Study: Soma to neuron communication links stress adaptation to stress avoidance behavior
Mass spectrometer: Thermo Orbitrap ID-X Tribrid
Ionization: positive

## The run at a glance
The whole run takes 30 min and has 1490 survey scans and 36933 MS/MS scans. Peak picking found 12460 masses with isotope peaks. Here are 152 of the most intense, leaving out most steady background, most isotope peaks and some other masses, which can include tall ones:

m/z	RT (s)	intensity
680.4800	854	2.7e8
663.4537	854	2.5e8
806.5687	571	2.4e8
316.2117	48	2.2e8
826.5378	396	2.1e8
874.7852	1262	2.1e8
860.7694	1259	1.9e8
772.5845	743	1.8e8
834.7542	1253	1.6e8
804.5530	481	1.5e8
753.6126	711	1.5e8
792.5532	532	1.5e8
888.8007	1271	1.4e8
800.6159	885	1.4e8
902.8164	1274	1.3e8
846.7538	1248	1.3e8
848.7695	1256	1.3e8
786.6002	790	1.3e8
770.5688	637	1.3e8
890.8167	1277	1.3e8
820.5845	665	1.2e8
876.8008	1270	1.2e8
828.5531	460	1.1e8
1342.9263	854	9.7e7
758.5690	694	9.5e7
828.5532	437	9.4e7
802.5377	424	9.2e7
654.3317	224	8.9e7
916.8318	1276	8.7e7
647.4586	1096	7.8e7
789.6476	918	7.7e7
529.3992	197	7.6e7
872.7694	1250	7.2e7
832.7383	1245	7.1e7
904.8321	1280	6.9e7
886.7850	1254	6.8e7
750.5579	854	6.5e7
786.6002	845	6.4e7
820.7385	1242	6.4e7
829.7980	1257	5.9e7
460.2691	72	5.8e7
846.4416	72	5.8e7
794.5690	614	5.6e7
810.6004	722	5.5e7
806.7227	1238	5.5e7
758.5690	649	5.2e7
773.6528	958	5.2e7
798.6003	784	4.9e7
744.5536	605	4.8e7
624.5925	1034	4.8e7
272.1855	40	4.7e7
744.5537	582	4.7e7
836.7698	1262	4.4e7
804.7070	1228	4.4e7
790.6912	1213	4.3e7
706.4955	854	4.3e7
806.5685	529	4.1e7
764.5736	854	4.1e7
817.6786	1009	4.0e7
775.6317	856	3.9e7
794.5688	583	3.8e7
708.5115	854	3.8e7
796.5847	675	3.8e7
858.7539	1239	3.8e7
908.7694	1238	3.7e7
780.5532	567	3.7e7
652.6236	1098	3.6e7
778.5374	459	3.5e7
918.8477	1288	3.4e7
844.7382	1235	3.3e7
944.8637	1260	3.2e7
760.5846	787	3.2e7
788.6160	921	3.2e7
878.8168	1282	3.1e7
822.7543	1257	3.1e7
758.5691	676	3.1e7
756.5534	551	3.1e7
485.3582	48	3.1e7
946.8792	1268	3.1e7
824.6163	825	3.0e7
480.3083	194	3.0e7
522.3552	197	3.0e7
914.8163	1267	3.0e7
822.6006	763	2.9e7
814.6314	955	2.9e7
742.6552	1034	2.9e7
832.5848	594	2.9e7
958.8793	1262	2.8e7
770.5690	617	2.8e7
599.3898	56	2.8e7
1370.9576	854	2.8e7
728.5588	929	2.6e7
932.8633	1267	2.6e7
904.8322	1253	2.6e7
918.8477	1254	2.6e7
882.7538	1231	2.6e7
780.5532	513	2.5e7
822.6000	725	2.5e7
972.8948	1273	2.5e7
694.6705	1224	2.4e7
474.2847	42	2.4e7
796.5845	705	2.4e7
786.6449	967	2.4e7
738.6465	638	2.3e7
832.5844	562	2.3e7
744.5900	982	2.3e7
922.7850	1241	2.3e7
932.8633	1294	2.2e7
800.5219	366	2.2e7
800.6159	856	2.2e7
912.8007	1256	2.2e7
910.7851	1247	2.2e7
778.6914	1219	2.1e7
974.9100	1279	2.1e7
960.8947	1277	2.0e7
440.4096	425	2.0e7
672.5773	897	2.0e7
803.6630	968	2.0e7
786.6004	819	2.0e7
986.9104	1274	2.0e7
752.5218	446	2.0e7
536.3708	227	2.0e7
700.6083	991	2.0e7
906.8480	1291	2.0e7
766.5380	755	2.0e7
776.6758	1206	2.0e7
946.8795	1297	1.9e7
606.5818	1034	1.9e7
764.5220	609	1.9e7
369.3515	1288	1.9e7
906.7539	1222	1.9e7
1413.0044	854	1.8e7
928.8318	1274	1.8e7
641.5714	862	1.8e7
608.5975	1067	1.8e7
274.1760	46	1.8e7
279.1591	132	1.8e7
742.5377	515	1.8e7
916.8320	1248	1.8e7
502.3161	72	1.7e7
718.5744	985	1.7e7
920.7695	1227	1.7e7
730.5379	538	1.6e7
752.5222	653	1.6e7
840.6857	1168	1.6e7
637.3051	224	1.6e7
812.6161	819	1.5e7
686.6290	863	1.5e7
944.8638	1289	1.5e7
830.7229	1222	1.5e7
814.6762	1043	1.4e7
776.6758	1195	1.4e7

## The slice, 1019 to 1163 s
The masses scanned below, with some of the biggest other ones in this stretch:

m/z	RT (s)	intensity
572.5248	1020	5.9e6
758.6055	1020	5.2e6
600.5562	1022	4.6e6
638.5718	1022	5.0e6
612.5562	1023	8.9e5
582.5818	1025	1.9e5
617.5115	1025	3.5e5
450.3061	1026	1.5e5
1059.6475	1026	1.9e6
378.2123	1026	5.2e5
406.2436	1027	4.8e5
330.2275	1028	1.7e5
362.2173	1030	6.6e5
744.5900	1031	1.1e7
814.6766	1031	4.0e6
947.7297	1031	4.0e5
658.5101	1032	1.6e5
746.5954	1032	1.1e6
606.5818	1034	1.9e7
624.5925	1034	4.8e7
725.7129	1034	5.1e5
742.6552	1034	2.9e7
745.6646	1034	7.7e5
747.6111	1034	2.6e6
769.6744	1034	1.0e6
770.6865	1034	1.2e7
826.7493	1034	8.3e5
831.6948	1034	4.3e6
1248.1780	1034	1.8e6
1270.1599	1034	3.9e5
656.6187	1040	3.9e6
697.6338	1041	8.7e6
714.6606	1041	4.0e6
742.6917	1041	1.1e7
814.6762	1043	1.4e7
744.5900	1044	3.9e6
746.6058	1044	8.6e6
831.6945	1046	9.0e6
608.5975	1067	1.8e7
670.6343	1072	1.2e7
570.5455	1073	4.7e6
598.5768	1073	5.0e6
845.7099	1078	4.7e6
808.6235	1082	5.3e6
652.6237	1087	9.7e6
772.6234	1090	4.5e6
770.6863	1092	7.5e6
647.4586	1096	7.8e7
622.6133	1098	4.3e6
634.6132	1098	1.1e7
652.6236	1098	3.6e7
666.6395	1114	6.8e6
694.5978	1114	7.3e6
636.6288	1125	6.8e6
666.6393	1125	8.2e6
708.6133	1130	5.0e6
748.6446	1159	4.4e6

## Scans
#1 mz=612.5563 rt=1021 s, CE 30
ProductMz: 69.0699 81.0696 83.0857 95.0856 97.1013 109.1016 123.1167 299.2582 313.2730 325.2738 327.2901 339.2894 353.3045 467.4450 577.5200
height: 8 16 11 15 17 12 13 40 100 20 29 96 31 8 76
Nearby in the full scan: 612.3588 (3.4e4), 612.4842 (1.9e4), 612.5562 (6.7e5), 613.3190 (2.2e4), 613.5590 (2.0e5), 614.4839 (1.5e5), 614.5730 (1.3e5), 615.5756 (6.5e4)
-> Fragments are those of a diacylglycerol. Mass fits DG 34:1, C37H70O5, as [M+NH4]+. Only the total of carbons and double bonds is known.
Fragment ions:
- 69.0699: C5H9+
- 81.0696: C6H9+
- 83.0857: C6H11+
- 95.0856: C7H11+
- 97.1013: C7H13+
- 109.1016: C8H13+
- 123.1167: C9H15+
- 299.2582: C18H35O3+
- 313.2730: C19H37O3+
- 325.2738: C20H37O3+
- 339.2894: C21H39O3+
- 353.3045: C22H41O3+
- 467.4450: C30H59O3+ (loss of C7H15NO2)

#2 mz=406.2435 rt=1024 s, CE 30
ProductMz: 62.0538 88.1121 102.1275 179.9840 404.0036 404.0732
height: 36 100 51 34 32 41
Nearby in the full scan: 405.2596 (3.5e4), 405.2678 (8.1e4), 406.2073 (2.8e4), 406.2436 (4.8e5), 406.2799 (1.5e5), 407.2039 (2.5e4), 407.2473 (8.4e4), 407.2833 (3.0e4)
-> Best ion formula, uncertain: C19H36NO8+. This scan alone may not settle the call. Estimated probability 0.75.

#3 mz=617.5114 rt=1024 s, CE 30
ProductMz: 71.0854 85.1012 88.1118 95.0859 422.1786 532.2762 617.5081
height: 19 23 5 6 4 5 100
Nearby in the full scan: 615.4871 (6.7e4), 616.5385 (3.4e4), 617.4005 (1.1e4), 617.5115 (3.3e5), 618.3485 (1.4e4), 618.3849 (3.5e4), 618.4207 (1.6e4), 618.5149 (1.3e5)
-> Comes out with scan 1, and the two masses fit one molecule, C37H70O5, as [M+NH4]+ there and [M+Na]+ here. So this ion is probably C37H70NaO5+.
Fragment ions:
- 71.0854: C5H11+
- 85.1012: C6H13+
- 95.0859: C7H11+
- 617.5081: precursor

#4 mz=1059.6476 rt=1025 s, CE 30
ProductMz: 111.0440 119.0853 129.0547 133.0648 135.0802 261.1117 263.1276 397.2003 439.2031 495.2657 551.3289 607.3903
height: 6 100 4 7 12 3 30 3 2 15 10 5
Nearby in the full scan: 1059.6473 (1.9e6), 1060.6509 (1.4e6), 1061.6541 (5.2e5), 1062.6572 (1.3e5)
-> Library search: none. Formula: undetermined. Fragments with one fitting formula: 135.0802 C9H11O+, 119.0853 C9H11+, 111.0440 C6H7O2+.

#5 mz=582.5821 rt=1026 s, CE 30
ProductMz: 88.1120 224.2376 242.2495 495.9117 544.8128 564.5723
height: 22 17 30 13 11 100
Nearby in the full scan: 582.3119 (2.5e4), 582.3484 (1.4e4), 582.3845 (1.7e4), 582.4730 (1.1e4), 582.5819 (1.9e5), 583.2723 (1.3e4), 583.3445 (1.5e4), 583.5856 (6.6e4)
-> Ion formula C37H76NO3+; adduct and structure open.

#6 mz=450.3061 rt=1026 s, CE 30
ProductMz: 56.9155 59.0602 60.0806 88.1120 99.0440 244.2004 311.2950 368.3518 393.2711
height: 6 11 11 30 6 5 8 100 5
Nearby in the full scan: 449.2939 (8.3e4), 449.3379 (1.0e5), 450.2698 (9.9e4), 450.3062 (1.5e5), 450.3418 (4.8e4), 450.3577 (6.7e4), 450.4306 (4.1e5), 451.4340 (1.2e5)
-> Best ion formula, uncertain: C22H44NO8+. Another ion of the same compound would help confirm this. Much of the strong signal is not assigned to this ion. The spectrum may be mixed.

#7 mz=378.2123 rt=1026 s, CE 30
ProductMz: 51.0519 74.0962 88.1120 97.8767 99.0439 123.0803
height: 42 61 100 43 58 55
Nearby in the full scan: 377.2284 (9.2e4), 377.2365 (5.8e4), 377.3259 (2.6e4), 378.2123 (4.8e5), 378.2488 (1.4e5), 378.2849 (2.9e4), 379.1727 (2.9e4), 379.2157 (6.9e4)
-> Ion formula C17H32NO8+; adduct and structure open. This scan alone may not settle the call. Estimated probability 0.94.
Fragment ions:
- 99.0439: C5H7O2+
- 123.0803: C8H11O+

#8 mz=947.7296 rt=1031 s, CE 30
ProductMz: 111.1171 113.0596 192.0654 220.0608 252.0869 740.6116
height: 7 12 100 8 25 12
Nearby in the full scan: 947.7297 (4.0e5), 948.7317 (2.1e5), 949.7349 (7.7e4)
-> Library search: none. Formula: undetermined. Fragments with one fitting formula: 113.0596 C6H9O2+, 111.1171 C8H15+.

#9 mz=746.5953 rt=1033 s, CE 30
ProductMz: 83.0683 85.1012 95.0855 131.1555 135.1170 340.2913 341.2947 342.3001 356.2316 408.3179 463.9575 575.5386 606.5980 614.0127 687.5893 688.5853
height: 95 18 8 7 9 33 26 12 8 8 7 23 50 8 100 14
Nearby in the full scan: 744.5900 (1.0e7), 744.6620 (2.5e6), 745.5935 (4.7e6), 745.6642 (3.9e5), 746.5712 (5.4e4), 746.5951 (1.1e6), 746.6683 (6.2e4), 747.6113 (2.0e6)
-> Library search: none. Formula: undetermined. Fragments with one fitting formula: 135.1170 C10H15+, 95.0855 C7H11+, 85.1012 C6H13+.

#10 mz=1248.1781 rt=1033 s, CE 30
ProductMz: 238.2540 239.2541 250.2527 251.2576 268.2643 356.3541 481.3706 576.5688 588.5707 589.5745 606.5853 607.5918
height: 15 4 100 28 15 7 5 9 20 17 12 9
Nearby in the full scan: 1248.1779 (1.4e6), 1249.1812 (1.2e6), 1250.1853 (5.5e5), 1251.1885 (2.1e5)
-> Ion formula C78H155N2O8+; adduct and structure open.

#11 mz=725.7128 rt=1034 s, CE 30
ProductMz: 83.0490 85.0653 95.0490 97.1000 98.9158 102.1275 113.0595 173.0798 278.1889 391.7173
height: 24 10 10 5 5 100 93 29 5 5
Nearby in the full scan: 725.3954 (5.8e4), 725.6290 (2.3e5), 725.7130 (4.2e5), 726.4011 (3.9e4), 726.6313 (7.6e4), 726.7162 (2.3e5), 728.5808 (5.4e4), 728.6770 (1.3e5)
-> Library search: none. Candidate ion formulas, none certain: C45H93N2O4+ 0.32. Fragments with one fitting formula: 113.0595 C6H9O2+, 102.1275 C6H16N+, 95.0490 C6H7O+, 83.0490 C5H7O+.

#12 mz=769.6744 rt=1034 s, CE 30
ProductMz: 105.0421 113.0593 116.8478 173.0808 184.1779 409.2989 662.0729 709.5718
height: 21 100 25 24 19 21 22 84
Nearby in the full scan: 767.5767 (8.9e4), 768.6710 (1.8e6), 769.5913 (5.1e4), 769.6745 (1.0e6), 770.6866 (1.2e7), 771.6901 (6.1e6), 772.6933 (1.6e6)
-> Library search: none. Formula: undetermined. Fragments with one fitting formula: 173.0808 C8H13O4+, 113.0593 C6H9O2+.

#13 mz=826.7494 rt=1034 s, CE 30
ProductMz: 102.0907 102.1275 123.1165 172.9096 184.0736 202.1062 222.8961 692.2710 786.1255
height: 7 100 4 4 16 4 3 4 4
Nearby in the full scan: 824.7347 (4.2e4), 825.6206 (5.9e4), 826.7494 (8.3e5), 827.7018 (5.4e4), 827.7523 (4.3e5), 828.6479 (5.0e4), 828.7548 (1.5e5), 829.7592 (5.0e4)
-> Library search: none. Formula: undetermined. Fragments with one fitting formula: 102.1275 C6H16N+, 102.0907 C5H12NO+.

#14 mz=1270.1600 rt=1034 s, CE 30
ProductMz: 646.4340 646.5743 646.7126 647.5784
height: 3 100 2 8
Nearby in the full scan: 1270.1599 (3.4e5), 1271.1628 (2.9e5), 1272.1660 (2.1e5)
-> Ion formula C78H154N2NaO8+; adduct and structure open. Another ion of the same compound would help confirm this. Much of the strong signal is not assigned to this ion.

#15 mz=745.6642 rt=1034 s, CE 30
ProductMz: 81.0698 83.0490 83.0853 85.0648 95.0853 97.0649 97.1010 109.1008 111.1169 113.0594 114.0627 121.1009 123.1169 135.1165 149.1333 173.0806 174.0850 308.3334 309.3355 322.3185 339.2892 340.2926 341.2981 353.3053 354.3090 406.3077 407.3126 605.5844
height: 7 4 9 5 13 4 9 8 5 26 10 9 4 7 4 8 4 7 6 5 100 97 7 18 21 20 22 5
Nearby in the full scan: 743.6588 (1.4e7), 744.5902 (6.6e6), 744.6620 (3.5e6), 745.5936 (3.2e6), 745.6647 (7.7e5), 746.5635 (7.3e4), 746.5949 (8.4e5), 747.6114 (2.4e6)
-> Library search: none. Formula: undetermined. Fragments with one fitting formula: 173.0806 C8H13O4+, 135.1165 C10H15+, 121.1009 C9H13+, 113.0594 C6H9O2+, 109.1008 C8H13+, 97.1010 C7H13+, 95.0853 C7H11+, 83.0853 C6H11+, 81.0698 C6H9+. The spectrum may be mixed.

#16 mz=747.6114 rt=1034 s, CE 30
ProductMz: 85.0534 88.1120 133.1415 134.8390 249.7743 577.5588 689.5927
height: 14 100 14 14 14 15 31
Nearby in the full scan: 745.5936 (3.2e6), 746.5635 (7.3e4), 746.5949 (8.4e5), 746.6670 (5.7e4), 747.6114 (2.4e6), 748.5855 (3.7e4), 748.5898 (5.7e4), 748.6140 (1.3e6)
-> Tentatively the lipid PE O-37:1 (C42H84NO7P, [M+H]+). The selected precursor is its M+1 isotope peak. Estimated probability 0.56.

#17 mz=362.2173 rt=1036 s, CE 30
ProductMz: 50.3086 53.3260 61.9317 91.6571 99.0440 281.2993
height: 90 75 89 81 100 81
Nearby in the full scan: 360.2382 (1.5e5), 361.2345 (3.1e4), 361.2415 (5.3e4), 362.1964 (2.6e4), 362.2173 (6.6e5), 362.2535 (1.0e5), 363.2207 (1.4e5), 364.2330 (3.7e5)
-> Best ion formula, uncertain: C17H32NO7+. This scan alone may not settle the call. Much of the strong signal is not assigned to this ion.

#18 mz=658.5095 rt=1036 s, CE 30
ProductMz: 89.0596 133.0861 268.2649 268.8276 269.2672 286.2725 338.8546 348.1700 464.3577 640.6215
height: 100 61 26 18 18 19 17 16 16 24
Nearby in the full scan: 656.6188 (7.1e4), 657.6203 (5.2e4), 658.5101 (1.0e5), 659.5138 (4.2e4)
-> Tentatively C13-Alcohol-10-ethoxylate, CCCCCCCCCCCCCOCCOCCOCCOCCOCCOCCOCCOCCOCCOCCO or a related isomer (C33H68O11, [M+NH4]+). This scan alone may not settle the call. Estimated probability 0.50.
Possible structures for C33H68O11 [M+NH4]+ (probability):
- C13-Alcohol-10-ethoxylate, CCCCCCCCCCCCCOCCOCCOCCOCCOCCOCCOCCOCCOCCOCCO (27%)
- something else (73%)
Fragment ions:
- 89.0596: C4H9O2+
- 133.0861: C6H13O3+

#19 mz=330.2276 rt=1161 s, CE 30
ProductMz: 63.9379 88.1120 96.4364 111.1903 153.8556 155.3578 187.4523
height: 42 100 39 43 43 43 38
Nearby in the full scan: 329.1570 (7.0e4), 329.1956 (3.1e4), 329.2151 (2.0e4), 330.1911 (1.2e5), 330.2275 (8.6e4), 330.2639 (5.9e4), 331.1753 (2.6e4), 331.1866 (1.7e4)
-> Best ion formula, uncertain: C17H32NO5+. Much of the strong signal is not assigned to this ion. The spectrum may be mixed.

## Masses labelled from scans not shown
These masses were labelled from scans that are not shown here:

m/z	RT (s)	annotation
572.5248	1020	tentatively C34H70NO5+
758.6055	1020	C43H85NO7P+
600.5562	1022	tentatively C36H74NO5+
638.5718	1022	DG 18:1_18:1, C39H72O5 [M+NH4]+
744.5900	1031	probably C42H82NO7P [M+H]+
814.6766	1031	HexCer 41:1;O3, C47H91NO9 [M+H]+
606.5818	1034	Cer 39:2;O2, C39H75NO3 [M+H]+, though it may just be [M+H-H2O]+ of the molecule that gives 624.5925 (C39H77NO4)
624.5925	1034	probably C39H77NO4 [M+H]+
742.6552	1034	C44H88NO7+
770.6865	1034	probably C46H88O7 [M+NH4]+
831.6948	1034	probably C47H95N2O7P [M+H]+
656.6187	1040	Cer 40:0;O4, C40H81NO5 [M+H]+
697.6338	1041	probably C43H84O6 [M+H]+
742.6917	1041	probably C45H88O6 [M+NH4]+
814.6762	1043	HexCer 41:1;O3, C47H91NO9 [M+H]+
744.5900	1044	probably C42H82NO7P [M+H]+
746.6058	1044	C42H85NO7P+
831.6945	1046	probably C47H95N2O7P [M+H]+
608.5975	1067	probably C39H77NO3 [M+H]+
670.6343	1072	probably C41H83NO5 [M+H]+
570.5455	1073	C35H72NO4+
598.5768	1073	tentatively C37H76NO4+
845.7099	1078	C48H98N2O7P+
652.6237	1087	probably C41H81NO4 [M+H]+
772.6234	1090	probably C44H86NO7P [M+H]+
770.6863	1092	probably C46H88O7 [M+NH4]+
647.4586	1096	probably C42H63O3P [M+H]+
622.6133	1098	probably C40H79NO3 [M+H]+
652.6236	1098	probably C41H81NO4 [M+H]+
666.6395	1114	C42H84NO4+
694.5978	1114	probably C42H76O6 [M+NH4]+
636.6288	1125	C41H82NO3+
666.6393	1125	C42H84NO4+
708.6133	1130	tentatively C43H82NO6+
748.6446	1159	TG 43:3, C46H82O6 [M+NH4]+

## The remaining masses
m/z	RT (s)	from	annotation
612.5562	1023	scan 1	DG 34:1, C37H70O5 [M+NH4]+
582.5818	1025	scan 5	probably C37H76NO3+
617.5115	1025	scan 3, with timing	probably [M+Na]+ of the molecule that gives 612.5562 (DG 34:1)
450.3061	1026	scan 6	tentatively C22H44NO8+ (the spectrum may be mixed)
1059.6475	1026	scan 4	unlabelled
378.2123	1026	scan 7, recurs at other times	probably C17H32NO8+ (perhaps background, or a peak's tail)
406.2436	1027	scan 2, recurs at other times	tentatively C19H36NO8+ (perhaps background, or a peak's tail)
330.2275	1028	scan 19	tentatively C17H32NO5+ (the spectrum may be mixed)
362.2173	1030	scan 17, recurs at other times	tentatively C17H32NO7+ (the spectrum may be mixed) (perhaps background, or a peak's tail)
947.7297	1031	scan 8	unlabelled
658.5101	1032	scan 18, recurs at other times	tentatively C13-Alcohol-10-ethoxylate or an isomer, C33H68O11 [M+NH4]+, usually a lab contaminant (perhaps background, or a peak's tail)
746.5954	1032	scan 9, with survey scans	probably an isotope peak of 744.5900
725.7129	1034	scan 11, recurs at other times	unlabelled (perhaps background, or a peak's tail)
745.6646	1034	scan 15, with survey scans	probably an isotope peak of 742.6552
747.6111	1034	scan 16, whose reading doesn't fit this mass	unlabelled
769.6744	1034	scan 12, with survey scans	probably an isotope peak of 768.6710
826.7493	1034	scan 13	unlabelled
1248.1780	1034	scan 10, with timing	probably [2M+H]+ of the molecule that gives 624.5925 (C39H77NO4)
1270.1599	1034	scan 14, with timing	probably [2M+Na]+ of the molecule that gives 624.5925 (C39H77NO4)
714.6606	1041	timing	probably [M+NH4]+ of the molecule that gives 697.6338 (C43H84O6)
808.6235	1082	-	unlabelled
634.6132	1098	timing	probably [M+H-H2O]+ of the molecule that gives 652.6236 (C41H81NO4)

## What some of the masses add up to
- At 1023 s, 2 masses probably come from one molecule, DG 34:1 (C37H70O5): 612.5562 [M+NH4]+ and 617.5115 [M+Na]+.
- At 1034 s, 3 masses probably come from one molecule, C39H77NO4: 624.5925 [M+H]+, 1248.1780 [2M+H]+ and 1270.1599 [2M+Na]+.
- At 1041 s, 2 masses probably come from one molecule, C43H84O6: 697.6338 [M+H]+ and 714.6606 [M+NH4]+.
- At 1098 s, 2 masses probably come from one molecule, C41H81NO4: 652.6236 [M+H]+ and 634.6132 [M+H-H2O]+.